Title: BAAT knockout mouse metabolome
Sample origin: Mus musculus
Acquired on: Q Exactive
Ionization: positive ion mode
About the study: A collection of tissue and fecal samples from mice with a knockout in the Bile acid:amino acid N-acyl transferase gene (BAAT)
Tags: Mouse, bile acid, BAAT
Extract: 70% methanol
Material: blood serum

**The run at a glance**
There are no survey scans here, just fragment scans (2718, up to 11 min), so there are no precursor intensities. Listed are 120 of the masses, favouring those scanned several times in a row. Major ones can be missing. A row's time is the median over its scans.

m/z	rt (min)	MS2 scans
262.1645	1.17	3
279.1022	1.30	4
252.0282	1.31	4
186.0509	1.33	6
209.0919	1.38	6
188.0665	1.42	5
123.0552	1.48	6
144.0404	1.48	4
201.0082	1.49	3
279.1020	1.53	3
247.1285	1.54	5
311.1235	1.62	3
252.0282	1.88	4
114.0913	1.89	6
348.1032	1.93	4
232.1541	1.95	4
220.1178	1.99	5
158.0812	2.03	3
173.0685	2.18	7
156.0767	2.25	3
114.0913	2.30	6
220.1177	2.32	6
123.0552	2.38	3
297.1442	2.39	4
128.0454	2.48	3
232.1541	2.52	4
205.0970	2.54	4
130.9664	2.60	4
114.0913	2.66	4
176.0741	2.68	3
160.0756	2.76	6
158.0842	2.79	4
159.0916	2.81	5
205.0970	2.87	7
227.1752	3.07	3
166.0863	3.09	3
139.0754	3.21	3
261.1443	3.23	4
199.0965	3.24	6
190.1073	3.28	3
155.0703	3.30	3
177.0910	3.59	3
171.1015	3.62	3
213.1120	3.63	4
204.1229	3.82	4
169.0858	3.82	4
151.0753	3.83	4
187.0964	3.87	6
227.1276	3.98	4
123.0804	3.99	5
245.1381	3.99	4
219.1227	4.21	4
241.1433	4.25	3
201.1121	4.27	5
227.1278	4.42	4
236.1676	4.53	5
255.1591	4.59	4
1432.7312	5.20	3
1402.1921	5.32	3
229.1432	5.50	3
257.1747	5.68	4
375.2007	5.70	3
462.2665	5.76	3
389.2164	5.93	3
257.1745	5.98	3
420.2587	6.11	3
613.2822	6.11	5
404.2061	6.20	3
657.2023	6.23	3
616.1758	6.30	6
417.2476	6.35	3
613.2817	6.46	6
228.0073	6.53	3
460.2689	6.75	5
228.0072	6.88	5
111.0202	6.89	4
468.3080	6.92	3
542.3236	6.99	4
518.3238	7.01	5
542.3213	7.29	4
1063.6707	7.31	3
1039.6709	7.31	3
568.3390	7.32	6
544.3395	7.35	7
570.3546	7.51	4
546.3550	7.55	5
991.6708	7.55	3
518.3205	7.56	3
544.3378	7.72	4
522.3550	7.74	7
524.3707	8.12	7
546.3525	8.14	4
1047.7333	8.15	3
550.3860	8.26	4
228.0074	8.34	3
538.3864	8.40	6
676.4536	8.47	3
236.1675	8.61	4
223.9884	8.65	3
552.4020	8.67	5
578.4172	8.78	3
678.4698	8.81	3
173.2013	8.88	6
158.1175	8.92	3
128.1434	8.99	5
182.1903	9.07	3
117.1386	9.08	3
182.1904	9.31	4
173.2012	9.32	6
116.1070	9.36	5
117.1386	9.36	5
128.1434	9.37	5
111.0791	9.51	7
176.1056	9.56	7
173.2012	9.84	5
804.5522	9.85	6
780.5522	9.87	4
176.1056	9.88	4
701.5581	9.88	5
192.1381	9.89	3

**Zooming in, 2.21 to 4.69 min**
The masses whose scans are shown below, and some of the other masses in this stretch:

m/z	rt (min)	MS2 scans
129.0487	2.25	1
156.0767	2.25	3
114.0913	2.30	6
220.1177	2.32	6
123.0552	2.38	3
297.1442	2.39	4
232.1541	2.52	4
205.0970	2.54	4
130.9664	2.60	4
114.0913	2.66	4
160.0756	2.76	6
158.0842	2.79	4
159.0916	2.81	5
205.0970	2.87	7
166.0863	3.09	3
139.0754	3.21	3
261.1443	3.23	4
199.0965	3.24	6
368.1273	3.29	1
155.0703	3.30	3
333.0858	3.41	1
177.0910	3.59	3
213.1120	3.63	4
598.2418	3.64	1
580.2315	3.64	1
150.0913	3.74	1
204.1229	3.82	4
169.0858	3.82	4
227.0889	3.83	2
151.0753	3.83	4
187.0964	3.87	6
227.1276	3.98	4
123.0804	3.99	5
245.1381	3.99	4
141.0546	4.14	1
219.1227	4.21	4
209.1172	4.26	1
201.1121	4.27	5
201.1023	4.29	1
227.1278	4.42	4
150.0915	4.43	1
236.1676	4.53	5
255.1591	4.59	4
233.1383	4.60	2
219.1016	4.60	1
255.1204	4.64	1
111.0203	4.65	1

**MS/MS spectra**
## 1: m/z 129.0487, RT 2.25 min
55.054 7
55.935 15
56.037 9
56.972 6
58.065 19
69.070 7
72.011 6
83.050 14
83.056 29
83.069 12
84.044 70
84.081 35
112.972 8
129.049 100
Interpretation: Tentative composition C4H6N3O2+. What was isolated is the M+1 isotope of that ion.

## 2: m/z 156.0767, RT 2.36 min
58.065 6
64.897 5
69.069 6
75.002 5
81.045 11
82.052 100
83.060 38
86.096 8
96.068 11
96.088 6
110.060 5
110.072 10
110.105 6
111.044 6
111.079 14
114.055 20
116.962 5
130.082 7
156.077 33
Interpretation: Likely formula C6H9N3O2 ([M+H]+, ion C6H10N3O2+).
Ranked candidates for C6H9N3O2 [M+H]+: NC(Cc1cn2n1C2)C(=O)O (0.21) | histidine, NC(Cc1c[nH]cn1)C(=O)O (0.10) | other (0.69)
Assigned peaks: 58.065 C3H8N+ (loss of C3H2N2O2) | 69.069 C5H9+ (loss of CHN3O2) | 81.045 C4H5N2+ (loss of C2H5NO2) | 83.060 C4H7N2+ (loss of C2H3NO2) | 110.072 C5H8N3+ (loss of CH2O2) | 114.055 C5H8NO2+ (loss of CH2N2) | 156.077 C6H10N3O2+ precursor

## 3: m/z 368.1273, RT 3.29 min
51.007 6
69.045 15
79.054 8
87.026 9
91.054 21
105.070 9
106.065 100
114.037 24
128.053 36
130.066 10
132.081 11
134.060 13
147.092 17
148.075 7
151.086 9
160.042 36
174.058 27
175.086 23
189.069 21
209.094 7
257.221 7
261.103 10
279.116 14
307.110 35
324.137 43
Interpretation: Likely formula C16H21N3O5S ([M+H]+, ion C16H22N3O5S+). Class: Carboxylic acids and derivatives.
Ranked candidates for C16H21N3O5S [M+H]+: CC1(C)SC(C(NC(=O)C(N)c2ccccc2)C(=O)O)NC1C(=O)O (0.45) | CC(C)(S)C(N=CC(NC(=O)C(N)c1ccccc1)C(=O)O)C(=O)O (in silico) (0.04) | other (0.51)
Assigned peaks: 69.045 C3H5N2+ | 79.054 C6H7+ | 87.026 C4H7S+ | 91.054 C7H7+ | 105.070 C8H9+ | 106.065 C7H8N+ | 114.037 C5H8NS+ | 128.053 C6H10NS+ | 130.066 C9H8N+ | 132.081 C9H10N+ | 134.060 C8H8NO+ | 147.092 C9H11N2+ | 148.075 C9H10NO+ | 151.086 C8H11N2O+ | 160.042 C6H10NO2S+ | 174.058 C7H12NO2S+ | 175.086 C10H11N2O+ | 279.116 C14H19N2O2S+ (loss of C2H3NO3) | 307.110 C15H19N2O3S+ (loss of CH3NO2) | 324.137 C15H22N3O3S+ (loss of CO2)

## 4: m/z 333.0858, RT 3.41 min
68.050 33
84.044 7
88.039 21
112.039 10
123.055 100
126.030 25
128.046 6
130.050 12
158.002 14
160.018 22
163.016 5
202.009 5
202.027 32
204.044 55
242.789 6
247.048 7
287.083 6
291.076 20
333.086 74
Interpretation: Mass differences fit C2H2O to 291.076, C5H7NO3 to 204.044. Fragments with one fitting formula: 123.055 C6H7N2O+, 112.039 C5H6NO2+, 88.039 C3H6NO2+, 84.044 C4H6NO+, 68.050 C4H6N+.

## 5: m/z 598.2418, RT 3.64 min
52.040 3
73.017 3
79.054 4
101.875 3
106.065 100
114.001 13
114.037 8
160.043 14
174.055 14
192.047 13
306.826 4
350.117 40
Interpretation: Fragments with one fitting formula: 106.065 C7H8N+. Ranked ion formulas (unconfirmed): C27H40N3O10S+ 0.16.

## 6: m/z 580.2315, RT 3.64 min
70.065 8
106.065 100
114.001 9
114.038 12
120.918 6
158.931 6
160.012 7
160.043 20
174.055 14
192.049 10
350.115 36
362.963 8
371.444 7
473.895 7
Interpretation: Fragments with one fitting formula: 106.065 C7H8N+, 70.065 C4H8N+.

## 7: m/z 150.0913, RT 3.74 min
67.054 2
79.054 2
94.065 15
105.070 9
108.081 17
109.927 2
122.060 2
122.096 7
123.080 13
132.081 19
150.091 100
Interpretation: Likely formula C9H11NO ([M+H]+, ion C9H12NO+).
Assigned peaks: 67.054 C5H7+ (loss of C4H5NO) | 79.054 C6H7+ (loss of C3H5NO) | 94.065 C6H8N+ (loss of C3H4O) | 105.070 C8H9+ (loss of CH3NO) | 108.081 C7H10N+ (loss of C2H2O) | 122.060 C7H8NO+ (loss of C2H4) | 122.096 C8H12N+ (loss of CO) | 123.080 C8H11O+ (loss of HCN) | 132.081 C9H10N+ (loss of H2O) | 150.091 C9H12NO+ precursor

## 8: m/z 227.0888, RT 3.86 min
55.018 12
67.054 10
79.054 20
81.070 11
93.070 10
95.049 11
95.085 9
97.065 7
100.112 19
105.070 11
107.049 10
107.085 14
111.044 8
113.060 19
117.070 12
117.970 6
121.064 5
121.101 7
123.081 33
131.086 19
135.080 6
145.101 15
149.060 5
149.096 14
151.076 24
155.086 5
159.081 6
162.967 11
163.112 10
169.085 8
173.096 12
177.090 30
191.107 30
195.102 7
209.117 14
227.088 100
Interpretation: Likely formula C9H16O5 ([M+Na]+, ion C9H16NaO5+). Another ion of the same compound would help confirm this.
Assigned peaks: 55.018 C3H3O+ | 67.054 C5H7+ | 79.054 C6H7+ | 81.070 C6H9+ | 93.070 C7H9+ | 95.049 C6H7O+ | 95.085 C7H11+ | 97.065 C6H9O+ | 105.070 C8H9+ | 107.049 C7H7O+ | 107.085 C8H11+ | 111.044 C6H7O2+ | 113.060 C6H9O2+ | 117.070 C9H9+ | 121.064 C8H9O+ | 123.081 C8H11O+ | 135.080 C9H11O+ | 149.060 C9H9O2+ | 151.076 C9H11O2+ | 169.085 C9H13O3+ | 227.088 C9H16NaO5+ precursor

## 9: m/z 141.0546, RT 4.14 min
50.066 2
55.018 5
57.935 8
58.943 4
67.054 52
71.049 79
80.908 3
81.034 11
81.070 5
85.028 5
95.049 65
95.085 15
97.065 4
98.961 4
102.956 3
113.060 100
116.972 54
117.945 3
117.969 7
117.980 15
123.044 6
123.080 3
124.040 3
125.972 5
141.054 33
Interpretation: The ion is C7H9O3+.
Assigned peaks: 55.018 C3H3O+ (loss of C4H6O2) | 67.054 C5H7+ (loss of C2H2O3) | 71.049 C4H7O+ (loss of C3H2O2) | 81.034 C5H5O+ (loss of C2H4O2) | 85.028 C4H5O2+ (loss of C3H4O) | 95.049 C6H7O+ (loss of CH2O2) | 97.065 C6H9O+ (loss of CO2) | 113.060 C6H9O2+ (loss of CO) | 123.044 C7H7O2+ (loss of H2O) | 141.054 C7H9O3+ precursor

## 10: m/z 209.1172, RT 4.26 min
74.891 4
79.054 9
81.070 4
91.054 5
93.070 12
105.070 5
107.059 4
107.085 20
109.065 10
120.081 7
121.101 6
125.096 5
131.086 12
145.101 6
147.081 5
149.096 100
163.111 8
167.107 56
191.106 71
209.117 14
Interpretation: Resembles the [M+H-H2O]+ spectrum of 3-hydroxy-4,6-nonadienoic acid (CCC=CC=CC(O)CC(=O)O, m/z 153.0910); the precursor differs by +C3H4O. Ion formula C12H17O3+. The formula is firmer than the structure.
Assigned peaks: 79.054 C6H7+ | 81.070 C6H9+ | 91.054 C7H7+ | 93.070 C7H9+ | 105.070 C8H9+ | 107.085 C8H11+ | 109.065 C7H9O+ | 147.081 C10H11O+ (loss of C2H6O2) | 149.096 C10H13O+ (loss of C2H4O2) | 163.111 C11H15O+ (loss of CH2O2) | 167.107 C10H15O2+ (loss of C2H2O) | 191.106 C12H15O2+ (loss of H2O) | 209.117 C12H17O3+ precursor

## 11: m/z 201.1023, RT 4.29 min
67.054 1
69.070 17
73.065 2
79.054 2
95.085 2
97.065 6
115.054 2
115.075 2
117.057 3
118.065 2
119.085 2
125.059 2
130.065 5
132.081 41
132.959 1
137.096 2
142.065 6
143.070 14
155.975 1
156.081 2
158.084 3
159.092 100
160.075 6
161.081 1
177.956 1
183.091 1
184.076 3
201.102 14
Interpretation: The ion is C12H13N2O+. Possibly formed in the source.
Assigned peaks: 69.070 C5H9+ | 97.065 C6H9O+ | 130.065 C9H8N+ (loss of C3H5NO) | 132.081 C9H10N+ (loss of C3H3NO) | 142.065 C10H8N+ (loss of C2H5NO) | 159.092 C10H11N2+ (loss of C2H2O) | 160.075 C10H10NO+ (loss of C2H3N) | 201.102 C12H13N2O+ precursor

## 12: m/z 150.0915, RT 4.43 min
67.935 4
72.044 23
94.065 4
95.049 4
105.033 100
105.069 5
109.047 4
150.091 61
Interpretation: The ion is C9H12NO+.
Assigned peaks: 72.044 C3H6NO+ (loss of C6H6) | 105.033 C7H5O+ (loss of C2H7N) | 105.069 C8H9+ (loss of CH3NO) | 150.091 C9H12NO+ precursor

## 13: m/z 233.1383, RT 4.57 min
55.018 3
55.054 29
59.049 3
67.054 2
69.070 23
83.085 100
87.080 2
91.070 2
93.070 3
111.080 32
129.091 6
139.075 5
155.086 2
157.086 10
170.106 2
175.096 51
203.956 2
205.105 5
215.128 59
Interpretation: Tentatively 8-(3-hydroxypropoxy)-8-oxooctanoic acid, O=C(O)CCCCCCC(=O)OCCCO or a related isomer (C11H20O5, [M+H]+).
Ranked candidates for C11H20O5 [M+H]+: 8-(3-hydroxypropoxy)-8-oxooctanoic acid, O=C(O)CCCCCCC(=O)OCCCO (0.38) | CC(O)COC(=O)CCCCCCC(=O)O (in silico) (0.04) | other (0.58)
Assigned peaks: 55.054 C4H7+ | 69.070 C5H9+ | 83.085 C6H11+ | 111.080 C7H11O+ | 129.091 C7H13O2+ | 139.075 C8H11O2+ | 157.086 C8H13O3+ (loss of C3H8O2) | 175.096 C8H15O4+ (loss of C3H6O) | 215.128 C11H19O4+ (loss of H2O)

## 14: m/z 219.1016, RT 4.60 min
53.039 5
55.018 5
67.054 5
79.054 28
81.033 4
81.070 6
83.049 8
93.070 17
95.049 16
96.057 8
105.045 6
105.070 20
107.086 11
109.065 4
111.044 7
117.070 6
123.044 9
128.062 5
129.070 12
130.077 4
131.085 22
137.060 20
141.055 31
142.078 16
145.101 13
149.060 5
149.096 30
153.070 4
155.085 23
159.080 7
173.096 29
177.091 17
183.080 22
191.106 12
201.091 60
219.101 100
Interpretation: The ion is C13H15O3+.
Assigned peaks: 53.039 C4H5+ | 55.018 C3H3O+ | 67.054 C5H7+ | 79.054 C6H7+ | 81.033 C5H5O+ | 81.070 C6H9+ | 83.049 C5H7O+ | 93.070 C7H9+ | 95.049 C6H7O+ | 105.070 C8H9+ | 107.086 C8H11+ | 109.065 C7H9O+ | 111.044 C6H7O2+ | 117.070 C9H9+ | 123.044 C7H7O2+ (loss of C6H8O) | 129.070 C10H9+ (loss of C3H6O3) | 131.085 C10H11+ (loss of C3H4O3) | 137.060 C8H9O2+ (loss of C5H6O) | 141.055 C7H9O3+ (loss of C6H6) | 142.078 C11H10+• | 145.101 C11H13+ (loss of C2H2O3) | 149.060 C9H9O2+ (loss of C4H6O) | 149.096 C10H13O+ (loss of C3H2O2) | 153.070 C12H9+ | 155.085 C12H11+ (loss of CH2O2 + H2O) | 159.080 C11H11O+ (loss of C2H4O2) | 173.096 C12H13O+ (loss of CH2O2) | 177.091 C11H13O2+ (loss of C2H2O) | 183.080 C13H11O+ (loss of 2 H2O) | 191.106 C12H15O2+ (loss of CO) | 201.091 C13H13O2+ (loss of H2O) | 219.101 C13H15O3+ precursor

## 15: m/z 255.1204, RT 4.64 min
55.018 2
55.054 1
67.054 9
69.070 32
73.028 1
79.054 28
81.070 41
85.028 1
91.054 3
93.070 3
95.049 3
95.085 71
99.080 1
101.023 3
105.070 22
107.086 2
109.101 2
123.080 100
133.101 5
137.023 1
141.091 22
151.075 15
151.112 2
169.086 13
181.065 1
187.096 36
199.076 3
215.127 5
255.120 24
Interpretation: Appears at about the same time as scan 13, and the two masses fit one molecule, C11H20O5, as [M+H]+ there and [M+Na]+ here. Tentatively 8-(3-hydroxypropoxy)-8-oxooctanoic acid, O=C(O)CCCCCCC(=O)OCCCO or a related isomer (C11H20O5, [M+Na]+). Another ion of the same compound would help confirm this.
Assigned peaks: 67.054 C5H7+ | 69.070 C5H9+ | 79.054 C6H7+ | 81.070 C6H9+ | 95.085 C7H11+ | 105.070 C8H9+ | 123.080 C8H11O+ | 133.101 C10H13+ | 141.091 C8H13O2+ | 151.075 C9H11O2+ | 169.086 C9H13O3+ | 187.096 C9H15O4+ (loss of C2H5NaO) | 215.127 C11H19O4+ (loss of HNaO) | 255.120 C11H20NaO5+ precursor

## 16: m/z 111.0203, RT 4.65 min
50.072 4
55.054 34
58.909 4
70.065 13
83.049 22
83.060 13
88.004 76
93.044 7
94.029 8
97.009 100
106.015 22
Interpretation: Unknown.

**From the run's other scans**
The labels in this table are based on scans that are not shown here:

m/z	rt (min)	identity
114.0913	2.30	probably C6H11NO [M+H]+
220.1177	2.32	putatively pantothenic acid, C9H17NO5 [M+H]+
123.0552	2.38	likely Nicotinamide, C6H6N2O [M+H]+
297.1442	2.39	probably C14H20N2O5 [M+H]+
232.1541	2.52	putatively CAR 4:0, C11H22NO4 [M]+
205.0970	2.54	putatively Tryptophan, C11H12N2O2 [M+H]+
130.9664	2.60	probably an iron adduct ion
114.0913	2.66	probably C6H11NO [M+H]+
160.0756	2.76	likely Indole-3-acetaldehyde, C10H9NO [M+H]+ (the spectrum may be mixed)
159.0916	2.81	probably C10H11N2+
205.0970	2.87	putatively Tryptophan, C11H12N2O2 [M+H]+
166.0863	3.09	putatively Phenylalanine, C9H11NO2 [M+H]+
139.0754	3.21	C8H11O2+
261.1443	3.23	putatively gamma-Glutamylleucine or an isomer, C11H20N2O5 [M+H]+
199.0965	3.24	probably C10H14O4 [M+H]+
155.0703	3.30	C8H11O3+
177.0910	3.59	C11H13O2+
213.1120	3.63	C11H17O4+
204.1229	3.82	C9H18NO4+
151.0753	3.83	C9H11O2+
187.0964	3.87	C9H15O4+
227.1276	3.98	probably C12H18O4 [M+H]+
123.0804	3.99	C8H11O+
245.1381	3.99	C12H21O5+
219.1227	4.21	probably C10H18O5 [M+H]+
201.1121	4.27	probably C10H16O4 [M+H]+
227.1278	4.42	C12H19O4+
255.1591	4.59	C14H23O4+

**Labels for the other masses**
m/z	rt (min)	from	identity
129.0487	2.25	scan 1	perhaps an isotope peak of C4H6N3O2+
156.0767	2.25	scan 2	probably C6H9N3O2 [M+H]+
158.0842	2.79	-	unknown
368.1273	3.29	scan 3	probably C16H21N3O5S [M+H]+
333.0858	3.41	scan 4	unknown
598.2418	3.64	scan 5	unknown
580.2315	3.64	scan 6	unknown
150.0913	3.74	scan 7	probably C9H11NO [M+H]+
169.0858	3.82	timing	probably [M+H-2H2O]+ of the molecule that gives 227.0889 (C9H16O5)
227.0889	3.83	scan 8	probably C9H16O5 [M+Na]+
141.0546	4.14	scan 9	C7H9O3+
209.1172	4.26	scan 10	C12H17O3+
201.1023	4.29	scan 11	C12H13N2O+
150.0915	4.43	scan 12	C9H12NO+
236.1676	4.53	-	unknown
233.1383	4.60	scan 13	tentatively 8-(3-hydroxypropoxy)-8-oxooctanoic acid or an isomer, C11H20O5 [M+H]+
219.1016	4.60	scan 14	C13H15O3+
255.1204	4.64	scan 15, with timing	probably [M+Na]+ of the molecule that gives 233.1383 (tentatively 8-(3-hydroxypropoxy)-8-oxooctanoic acid or an isomer)
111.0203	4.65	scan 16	unknown

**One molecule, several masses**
- At 3.83 min, 2 masses probably come from one molecule, C9H16O5: 227.0889 [M+Na]+ and 169.0858 [M+H-2H2O]+.
- At 4.60 min, 2 masses probably come from one molecule, tentatively 8-(3-hydroxypropoxy)-8-oxooctanoic acid or an isomer (C11H20O5): 233.1383 [M+H]+ and 255.1204 [M+Na]+.